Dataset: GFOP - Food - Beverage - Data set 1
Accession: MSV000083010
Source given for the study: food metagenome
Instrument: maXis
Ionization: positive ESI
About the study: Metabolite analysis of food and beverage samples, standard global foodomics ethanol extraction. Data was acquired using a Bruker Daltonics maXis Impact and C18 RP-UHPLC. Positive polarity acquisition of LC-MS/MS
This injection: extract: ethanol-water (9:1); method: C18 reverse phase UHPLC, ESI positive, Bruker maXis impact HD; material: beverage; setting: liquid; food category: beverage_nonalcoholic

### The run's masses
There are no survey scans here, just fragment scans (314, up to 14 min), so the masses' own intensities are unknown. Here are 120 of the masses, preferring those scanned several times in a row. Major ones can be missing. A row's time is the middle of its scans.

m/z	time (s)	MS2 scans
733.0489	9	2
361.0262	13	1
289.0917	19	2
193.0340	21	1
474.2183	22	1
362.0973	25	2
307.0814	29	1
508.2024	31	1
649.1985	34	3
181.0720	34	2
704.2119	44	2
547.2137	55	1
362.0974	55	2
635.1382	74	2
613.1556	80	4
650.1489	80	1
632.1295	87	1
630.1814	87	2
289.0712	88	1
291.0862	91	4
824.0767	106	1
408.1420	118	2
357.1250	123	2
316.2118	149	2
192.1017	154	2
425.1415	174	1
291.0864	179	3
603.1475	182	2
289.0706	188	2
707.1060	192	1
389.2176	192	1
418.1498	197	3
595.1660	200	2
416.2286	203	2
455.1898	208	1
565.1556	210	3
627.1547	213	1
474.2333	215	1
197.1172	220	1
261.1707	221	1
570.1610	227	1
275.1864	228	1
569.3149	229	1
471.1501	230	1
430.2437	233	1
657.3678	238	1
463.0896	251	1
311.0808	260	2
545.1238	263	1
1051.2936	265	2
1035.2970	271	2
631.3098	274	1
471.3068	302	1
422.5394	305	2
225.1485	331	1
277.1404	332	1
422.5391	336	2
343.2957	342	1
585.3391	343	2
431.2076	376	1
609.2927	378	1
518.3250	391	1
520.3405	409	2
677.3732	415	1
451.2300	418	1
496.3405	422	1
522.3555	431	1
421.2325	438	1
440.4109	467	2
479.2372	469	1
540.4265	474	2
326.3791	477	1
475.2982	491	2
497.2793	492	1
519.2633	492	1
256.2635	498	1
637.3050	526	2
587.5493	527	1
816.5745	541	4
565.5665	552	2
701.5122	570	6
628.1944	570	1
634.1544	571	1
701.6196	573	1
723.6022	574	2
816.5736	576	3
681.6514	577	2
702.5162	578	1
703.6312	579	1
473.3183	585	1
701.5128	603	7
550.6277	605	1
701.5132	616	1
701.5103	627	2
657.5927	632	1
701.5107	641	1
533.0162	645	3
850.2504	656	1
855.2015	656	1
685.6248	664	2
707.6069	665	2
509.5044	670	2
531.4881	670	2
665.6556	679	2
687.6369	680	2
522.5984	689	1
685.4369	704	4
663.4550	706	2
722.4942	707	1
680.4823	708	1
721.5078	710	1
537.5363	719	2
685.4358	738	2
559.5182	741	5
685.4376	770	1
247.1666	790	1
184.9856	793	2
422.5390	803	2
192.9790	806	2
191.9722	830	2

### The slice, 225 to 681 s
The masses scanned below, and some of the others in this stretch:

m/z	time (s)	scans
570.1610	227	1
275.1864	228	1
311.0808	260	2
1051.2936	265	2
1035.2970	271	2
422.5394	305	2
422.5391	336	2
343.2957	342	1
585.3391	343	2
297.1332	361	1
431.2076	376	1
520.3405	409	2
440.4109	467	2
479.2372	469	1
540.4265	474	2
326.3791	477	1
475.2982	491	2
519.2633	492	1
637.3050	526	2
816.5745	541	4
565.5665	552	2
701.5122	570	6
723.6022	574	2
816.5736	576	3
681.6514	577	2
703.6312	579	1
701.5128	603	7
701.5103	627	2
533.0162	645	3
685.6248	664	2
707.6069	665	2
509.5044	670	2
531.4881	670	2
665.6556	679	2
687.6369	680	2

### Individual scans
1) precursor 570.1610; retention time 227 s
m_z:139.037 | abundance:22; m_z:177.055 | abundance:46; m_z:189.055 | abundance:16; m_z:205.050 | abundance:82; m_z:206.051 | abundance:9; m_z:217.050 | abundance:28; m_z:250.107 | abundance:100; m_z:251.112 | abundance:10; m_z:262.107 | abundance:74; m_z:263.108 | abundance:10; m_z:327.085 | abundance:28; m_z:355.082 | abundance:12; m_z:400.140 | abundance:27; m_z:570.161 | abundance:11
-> Neutral formula C28H27NO12 ([M+H]+); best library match Purines V-VIII gallate, SMILES CCN1C(=O)CCC1c1c(O)cc(O)c2c1OC(c1cc(O)c(O)c(O)c1)C(OC(=O)c1cc(O)c(O)c(O)c1)C2.
Annotated peaks:
177.055 = C10H9O3+
189.055 = C11H9O3+
205.050 = C11H9O4+
217.050 = C12H9O4+
250.107 = C13H16NO4+
262.107 = C14H16NO4+
327.085 = C18H15O6+
355.082 = C19H15O7+
400.140 = C21H22NO7+
570.161 = C28H28NO12+ (precursor)

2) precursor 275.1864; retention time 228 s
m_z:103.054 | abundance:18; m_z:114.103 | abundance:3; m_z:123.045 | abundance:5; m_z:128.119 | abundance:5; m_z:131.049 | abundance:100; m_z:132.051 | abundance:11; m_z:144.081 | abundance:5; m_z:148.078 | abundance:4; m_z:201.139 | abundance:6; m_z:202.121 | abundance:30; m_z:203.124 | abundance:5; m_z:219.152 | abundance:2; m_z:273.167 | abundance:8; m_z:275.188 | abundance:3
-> Likely formula C15H22N4O ([M+H]+, ion C15H23N4O+). Estimated probability 0.94.
Annotated peaks:
103.054 = C8H7+
131.049 = C9H7O+
144.081 = C10H10N+
201.139 = C13H17N2+ (loss of C2H6N2O)
202.121 = C11H14N4+•
275.188 = C15H23N4O+ (precursor)
Candidates for C15H22N4O [M+H]+, with the chance of each:
0.22 CNC(=N)NCCCCNC(=O)C=Cc1ccccc1 (in silico)
0.78 other

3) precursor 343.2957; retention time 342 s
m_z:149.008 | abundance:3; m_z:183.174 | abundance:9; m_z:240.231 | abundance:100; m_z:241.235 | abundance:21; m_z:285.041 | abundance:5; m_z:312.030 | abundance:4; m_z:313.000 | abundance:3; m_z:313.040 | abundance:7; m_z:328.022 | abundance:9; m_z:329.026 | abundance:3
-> Composition C19H39N2O3+; not identified further. Estimated probability 1.00. Class: Carboxylic acids and derivatives.
Annotated peaks:
183.174 = C12H23O+
240.231 = C15H30NO+

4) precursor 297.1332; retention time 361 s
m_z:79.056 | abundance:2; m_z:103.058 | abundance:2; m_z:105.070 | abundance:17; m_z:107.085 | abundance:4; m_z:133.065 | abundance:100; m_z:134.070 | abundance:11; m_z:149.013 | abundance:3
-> Likely formula C15H20O6 ([M+H]+, ion C15H21O6+). Estimated probability 0.91.
Annotated peaks:
105.070 = C8H9+
133.065 = C9H9O+

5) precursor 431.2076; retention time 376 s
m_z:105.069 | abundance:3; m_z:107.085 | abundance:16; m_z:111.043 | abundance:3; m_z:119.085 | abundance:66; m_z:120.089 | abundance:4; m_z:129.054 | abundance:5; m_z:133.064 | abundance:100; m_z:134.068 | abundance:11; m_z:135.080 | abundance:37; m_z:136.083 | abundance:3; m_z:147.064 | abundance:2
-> Best ion formula, uncertain: C24H31O7+. Estimated probability 0.58.
Annotated peaks:
107.085 = C8H11+
119.085 = C9H11+
129.054 = C6H9O3+
133.064 = C9H9O+
135.080 = C9H11O+

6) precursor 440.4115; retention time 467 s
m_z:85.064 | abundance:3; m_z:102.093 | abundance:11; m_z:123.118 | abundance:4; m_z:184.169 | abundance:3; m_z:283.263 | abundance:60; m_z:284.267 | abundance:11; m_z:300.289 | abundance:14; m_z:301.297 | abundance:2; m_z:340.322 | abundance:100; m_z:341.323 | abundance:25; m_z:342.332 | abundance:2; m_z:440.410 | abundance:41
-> Likely formula C27H53NO3 ([M+H]+, ion C27H54NO3+). Estimated probability 0.94.
Annotated peaks:
283.263 = C18H35O2+
300.289 = C18H38NO2+
340.322 = C21H42NO2+
440.410 = C27H54NO3+ (precursor)
Candidates for C27H53NO3 [M+H]+, with the chance of each:
0.20 CCCCCCCCCCCCCCCC(=O)OCCN1C(C)(C)CC(O)CC1(C)C (in silico)
0.80 other

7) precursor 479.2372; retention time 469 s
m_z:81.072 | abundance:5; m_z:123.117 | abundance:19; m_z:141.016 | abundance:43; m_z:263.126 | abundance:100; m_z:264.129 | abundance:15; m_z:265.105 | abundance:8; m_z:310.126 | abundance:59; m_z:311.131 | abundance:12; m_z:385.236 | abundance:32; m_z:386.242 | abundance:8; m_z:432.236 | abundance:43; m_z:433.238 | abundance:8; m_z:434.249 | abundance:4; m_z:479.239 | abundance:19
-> Likely formula C22H36N2O8 ([M+Na]+, ion C22H36N2NaO8+). Estimated probability 0.91. Class: Prenol lipids.
Annotated peaks:
123.117 = C9H15+
141.016 = C4H6NaO4+
263.126 = C13H20NaO4+
265.105 = C12H18NaO5+
310.126 = C13H21NNaO6+
479.239 = C22H36N2NaO8+ (precursor)

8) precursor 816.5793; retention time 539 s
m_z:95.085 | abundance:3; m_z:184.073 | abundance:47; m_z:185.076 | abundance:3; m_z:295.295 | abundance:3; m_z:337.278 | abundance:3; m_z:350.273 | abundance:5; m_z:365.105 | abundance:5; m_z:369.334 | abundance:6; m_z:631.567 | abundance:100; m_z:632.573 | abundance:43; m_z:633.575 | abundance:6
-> Likely formula C44H82NO10P ([M+H]+, ion C44H83NO10P+). Estimated probability 0.95. Class: Glycerophospholipids.
Annotated peaks:
184.073 = C5H15NO4P+
631.567 = C41H75O4+
632.573 = C37H79NO4P+

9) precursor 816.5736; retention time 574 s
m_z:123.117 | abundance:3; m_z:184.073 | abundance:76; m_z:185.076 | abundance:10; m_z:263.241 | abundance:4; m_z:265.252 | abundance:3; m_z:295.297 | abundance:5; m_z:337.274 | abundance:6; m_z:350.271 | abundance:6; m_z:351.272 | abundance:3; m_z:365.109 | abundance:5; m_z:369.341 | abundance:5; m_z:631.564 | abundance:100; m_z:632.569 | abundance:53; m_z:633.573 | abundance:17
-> PS 38:2, C44H82NO10P, [M+H]+; phosphatidylserine by its class-specific fragments.
Annotated peaks:
337.274 = C21H37O3+
631.564 = C41H75O4+

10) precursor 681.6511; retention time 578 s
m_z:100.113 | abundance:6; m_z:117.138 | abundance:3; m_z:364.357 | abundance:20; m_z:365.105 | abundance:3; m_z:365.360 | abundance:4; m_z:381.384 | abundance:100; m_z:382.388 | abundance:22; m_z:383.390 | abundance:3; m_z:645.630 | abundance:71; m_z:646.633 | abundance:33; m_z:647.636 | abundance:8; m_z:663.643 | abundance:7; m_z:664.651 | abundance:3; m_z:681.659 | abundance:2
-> Tentatively CCCCCCC(O)CCCCCCCCCCC(=O)NCCCCCCNC(=O)CCCCCCCCCCC(O)CCCCCC or a related isomer (C42H84N2O4, [M+H]+). Estimated probability 0.51. Class: Fatty Acyls.
Annotated peaks:
100.113 = C6H14N+
364.357 = C24H46NO+
381.384 = C24H49N2O+
645.630 = C42H81N2O2+ (loss of 2 H2O)

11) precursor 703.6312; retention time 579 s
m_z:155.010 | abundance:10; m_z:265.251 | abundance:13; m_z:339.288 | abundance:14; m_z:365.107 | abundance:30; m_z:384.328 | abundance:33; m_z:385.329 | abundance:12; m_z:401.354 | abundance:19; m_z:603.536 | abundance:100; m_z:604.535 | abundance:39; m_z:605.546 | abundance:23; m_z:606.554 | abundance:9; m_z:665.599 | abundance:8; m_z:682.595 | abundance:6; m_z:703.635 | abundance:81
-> Appears at about the same time as scan 10, and the two masses fit one molecule, C42H84N2O4, as [M+H]+ there and [M+Na]+ here. The ion is then C42H84N2NaO4+.
Annotated peaks:
265.251 = C16H34NaO+
605.546 = C37H74NaO4+ (loss of C5H10N2)
703.635 = C42H84N2NaO4+ (precursor)

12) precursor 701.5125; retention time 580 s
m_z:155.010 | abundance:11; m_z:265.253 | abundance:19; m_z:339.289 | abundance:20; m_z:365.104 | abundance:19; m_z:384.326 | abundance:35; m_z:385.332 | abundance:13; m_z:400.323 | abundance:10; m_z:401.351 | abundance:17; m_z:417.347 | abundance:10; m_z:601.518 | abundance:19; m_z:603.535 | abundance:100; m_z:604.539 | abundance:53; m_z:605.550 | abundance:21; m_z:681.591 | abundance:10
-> Likely formula C39H73O8P ([M+H]+, ion C39H74O8P+). Estimated probability 0.93. Class: Glycerophospholipids.
Annotated peaks:
155.010 = C3H8O5P+
265.253 = C18H33O+
339.289 = C21H39O3+
417.347 = C24H50O3P+
601.518 = C39H69O4+
603.535 = C39H71O4+ (loss of H3PO4)
605.550 = C39H73O4+ (loss of HO4P)

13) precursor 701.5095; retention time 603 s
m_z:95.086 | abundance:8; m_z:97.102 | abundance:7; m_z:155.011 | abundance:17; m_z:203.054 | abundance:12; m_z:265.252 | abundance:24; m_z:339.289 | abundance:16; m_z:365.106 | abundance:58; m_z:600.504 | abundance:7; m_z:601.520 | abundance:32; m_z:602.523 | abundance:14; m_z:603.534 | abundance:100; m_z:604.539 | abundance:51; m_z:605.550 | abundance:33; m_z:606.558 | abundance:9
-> Likely formula C39H73O8P ([M+H]+, ion C39H74O8P+). Estimated probability 0.95. Class: Glycerophospholipids.
Annotated peaks:
95.086 = C7H11+
97.102 = C7H13+
155.011 = C3H8O5P+
265.252 = C18H33O+
339.289 = C21H39O3+
601.520 = C39H69O4+
603.534 = C39H71O4+ (loss of H3PO4)
605.550 = C39H73O4+ (loss of HO4P)

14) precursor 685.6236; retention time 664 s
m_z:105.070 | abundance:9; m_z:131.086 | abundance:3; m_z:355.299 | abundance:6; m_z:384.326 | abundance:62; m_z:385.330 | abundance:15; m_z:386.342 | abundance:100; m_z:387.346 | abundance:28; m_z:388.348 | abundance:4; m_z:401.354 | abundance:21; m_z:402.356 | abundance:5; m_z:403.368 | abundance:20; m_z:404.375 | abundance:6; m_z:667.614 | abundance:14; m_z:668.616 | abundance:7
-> Best ion formula, uncertain: C44H81N2O3+. Estimated probability 0.59.
Annotated peaks:
105.070 = C8H9+
355.299 = C25H39O+
384.326 = C26H42NO+
386.342 = C26H44NO+
401.354 = C26H45N2O+
403.368 = C26H47N2O+
667.614 = C44H79N2O2+ (loss of H2O)
Candidates for C44H80N2O3 [M+H]+, with the chance of each:
0.26 CCCCCCCCCCCCCCCCCC(=O)NCc1cccc(CNC(=O)CCCCCCCCCCC(O)CCCCCC)c1
0.74 other

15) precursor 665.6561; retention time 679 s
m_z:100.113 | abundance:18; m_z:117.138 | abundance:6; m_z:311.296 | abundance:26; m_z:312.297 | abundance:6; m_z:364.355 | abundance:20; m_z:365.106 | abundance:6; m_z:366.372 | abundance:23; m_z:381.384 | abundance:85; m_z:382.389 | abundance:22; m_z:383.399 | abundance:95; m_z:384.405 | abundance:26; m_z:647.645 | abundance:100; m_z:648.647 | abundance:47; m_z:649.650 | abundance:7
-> Likely formula C42H84N2O3 ([M+H]+, ion C42H85N2O3+). Estimated probability 0.99. Class: Fatty Acyls.
Annotated peaks:
100.113 = C6H14N+
117.138 = C6H17N2+
366.372 = C24H48NO+
381.384 = C24H49N2O+
383.399 = C24H51N2O+
647.645 = C42H83N2O2+ (loss of H2O)
Candidates for C42H84N2O3 [M+H]+, with the chance of each:
0.19 CCCCCCCCCCCCCCCCCC(=O)NCCCCCCNC(=O)CCCCCCCCCCC(O)CCCCCC (in silico)
0.81 other

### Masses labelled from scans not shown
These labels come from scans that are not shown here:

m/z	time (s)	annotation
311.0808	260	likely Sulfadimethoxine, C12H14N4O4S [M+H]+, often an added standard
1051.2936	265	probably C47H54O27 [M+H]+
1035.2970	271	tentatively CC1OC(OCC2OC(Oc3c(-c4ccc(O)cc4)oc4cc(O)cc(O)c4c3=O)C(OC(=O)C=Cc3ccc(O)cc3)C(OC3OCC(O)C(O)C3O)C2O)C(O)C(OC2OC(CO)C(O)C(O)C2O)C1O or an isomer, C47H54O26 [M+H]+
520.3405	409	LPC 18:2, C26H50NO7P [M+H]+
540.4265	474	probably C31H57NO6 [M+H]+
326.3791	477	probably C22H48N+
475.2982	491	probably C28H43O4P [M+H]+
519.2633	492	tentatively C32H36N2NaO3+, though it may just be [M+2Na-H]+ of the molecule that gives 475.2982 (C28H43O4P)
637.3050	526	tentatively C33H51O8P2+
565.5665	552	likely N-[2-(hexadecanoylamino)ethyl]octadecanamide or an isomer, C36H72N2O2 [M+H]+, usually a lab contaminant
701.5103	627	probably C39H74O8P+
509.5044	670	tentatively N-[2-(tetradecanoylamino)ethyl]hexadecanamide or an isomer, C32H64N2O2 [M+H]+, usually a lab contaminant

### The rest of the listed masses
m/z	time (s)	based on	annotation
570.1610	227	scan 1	putatively Purines V-VIII gallate, C28H27NO12 [M+H]+
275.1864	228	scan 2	probably C15H22N4O [M+H]+
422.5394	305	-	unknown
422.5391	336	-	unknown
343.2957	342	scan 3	C19H39N2O3+
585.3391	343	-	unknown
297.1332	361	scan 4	probably C15H20O6 [M+H]+
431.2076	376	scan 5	tentatively C24H31O7+
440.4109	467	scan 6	probably C27H53NO3 [M+H]+
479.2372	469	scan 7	probably C22H36N2O8 [M+Na]+
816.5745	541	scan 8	probably C44H82NO10P [M+H]+
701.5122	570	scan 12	probably C39H73O8P [M+H]+
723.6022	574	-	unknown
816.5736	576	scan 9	PS 38:2, C44H82NO10P [M+H]+
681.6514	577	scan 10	tentatively CCCCCCC(O)CCCCCCCCCCC(=O)NCCCCCCNC(=O)CCCCCCCCCCC(O)CCCCCC or an isomer, C42H84N2O4 [M+H]+, usually a lab contaminant
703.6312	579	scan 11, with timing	probably [M+Na]+ of the molecule that gives 681.6514 (C42H84N2O4), usually a lab contaminant
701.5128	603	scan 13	probably C39H73O8P [M+H]+
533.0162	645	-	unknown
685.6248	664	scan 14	tentatively C44H81N2O3+
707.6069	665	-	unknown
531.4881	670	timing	probably [M+Na]+ of the molecule that gives 509.5044 (C32H64N2O2), usually a lab contaminant
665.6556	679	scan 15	probably C42H84N2O3 [M+H]+
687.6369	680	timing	probably [M+Na]+ of the molecule that gives 665.6556 (C42H84N2O3)

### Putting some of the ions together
- At 577 s, 2 masses probably come from one molecule, tentatively CCCCCCC(O)CCCCCCCCCCC(=O)NCCCCCCNC(=O)CCCCCCCCCCC(O)CCCCCC or an isomer (C42H84N2O4), usually a lab contaminant: 681.6514 [M+H]+ and 703.6312 [M+Na]+.
- At 670 s, 2 masses probably come from one molecule, tentatively N-[2-(tetradecanoylamino)ethyl]hexadecanamide or an isomer (C32H64N2O2), usually a lab contaminant: 509.5044 [M+H]+ and 531.4881 [M+Na]+.
- At 679 s, 2 masses probably come from one molecule, C42H84N2O3: 665.6556 [M+H]+ and 687.6369 [M+Na]+.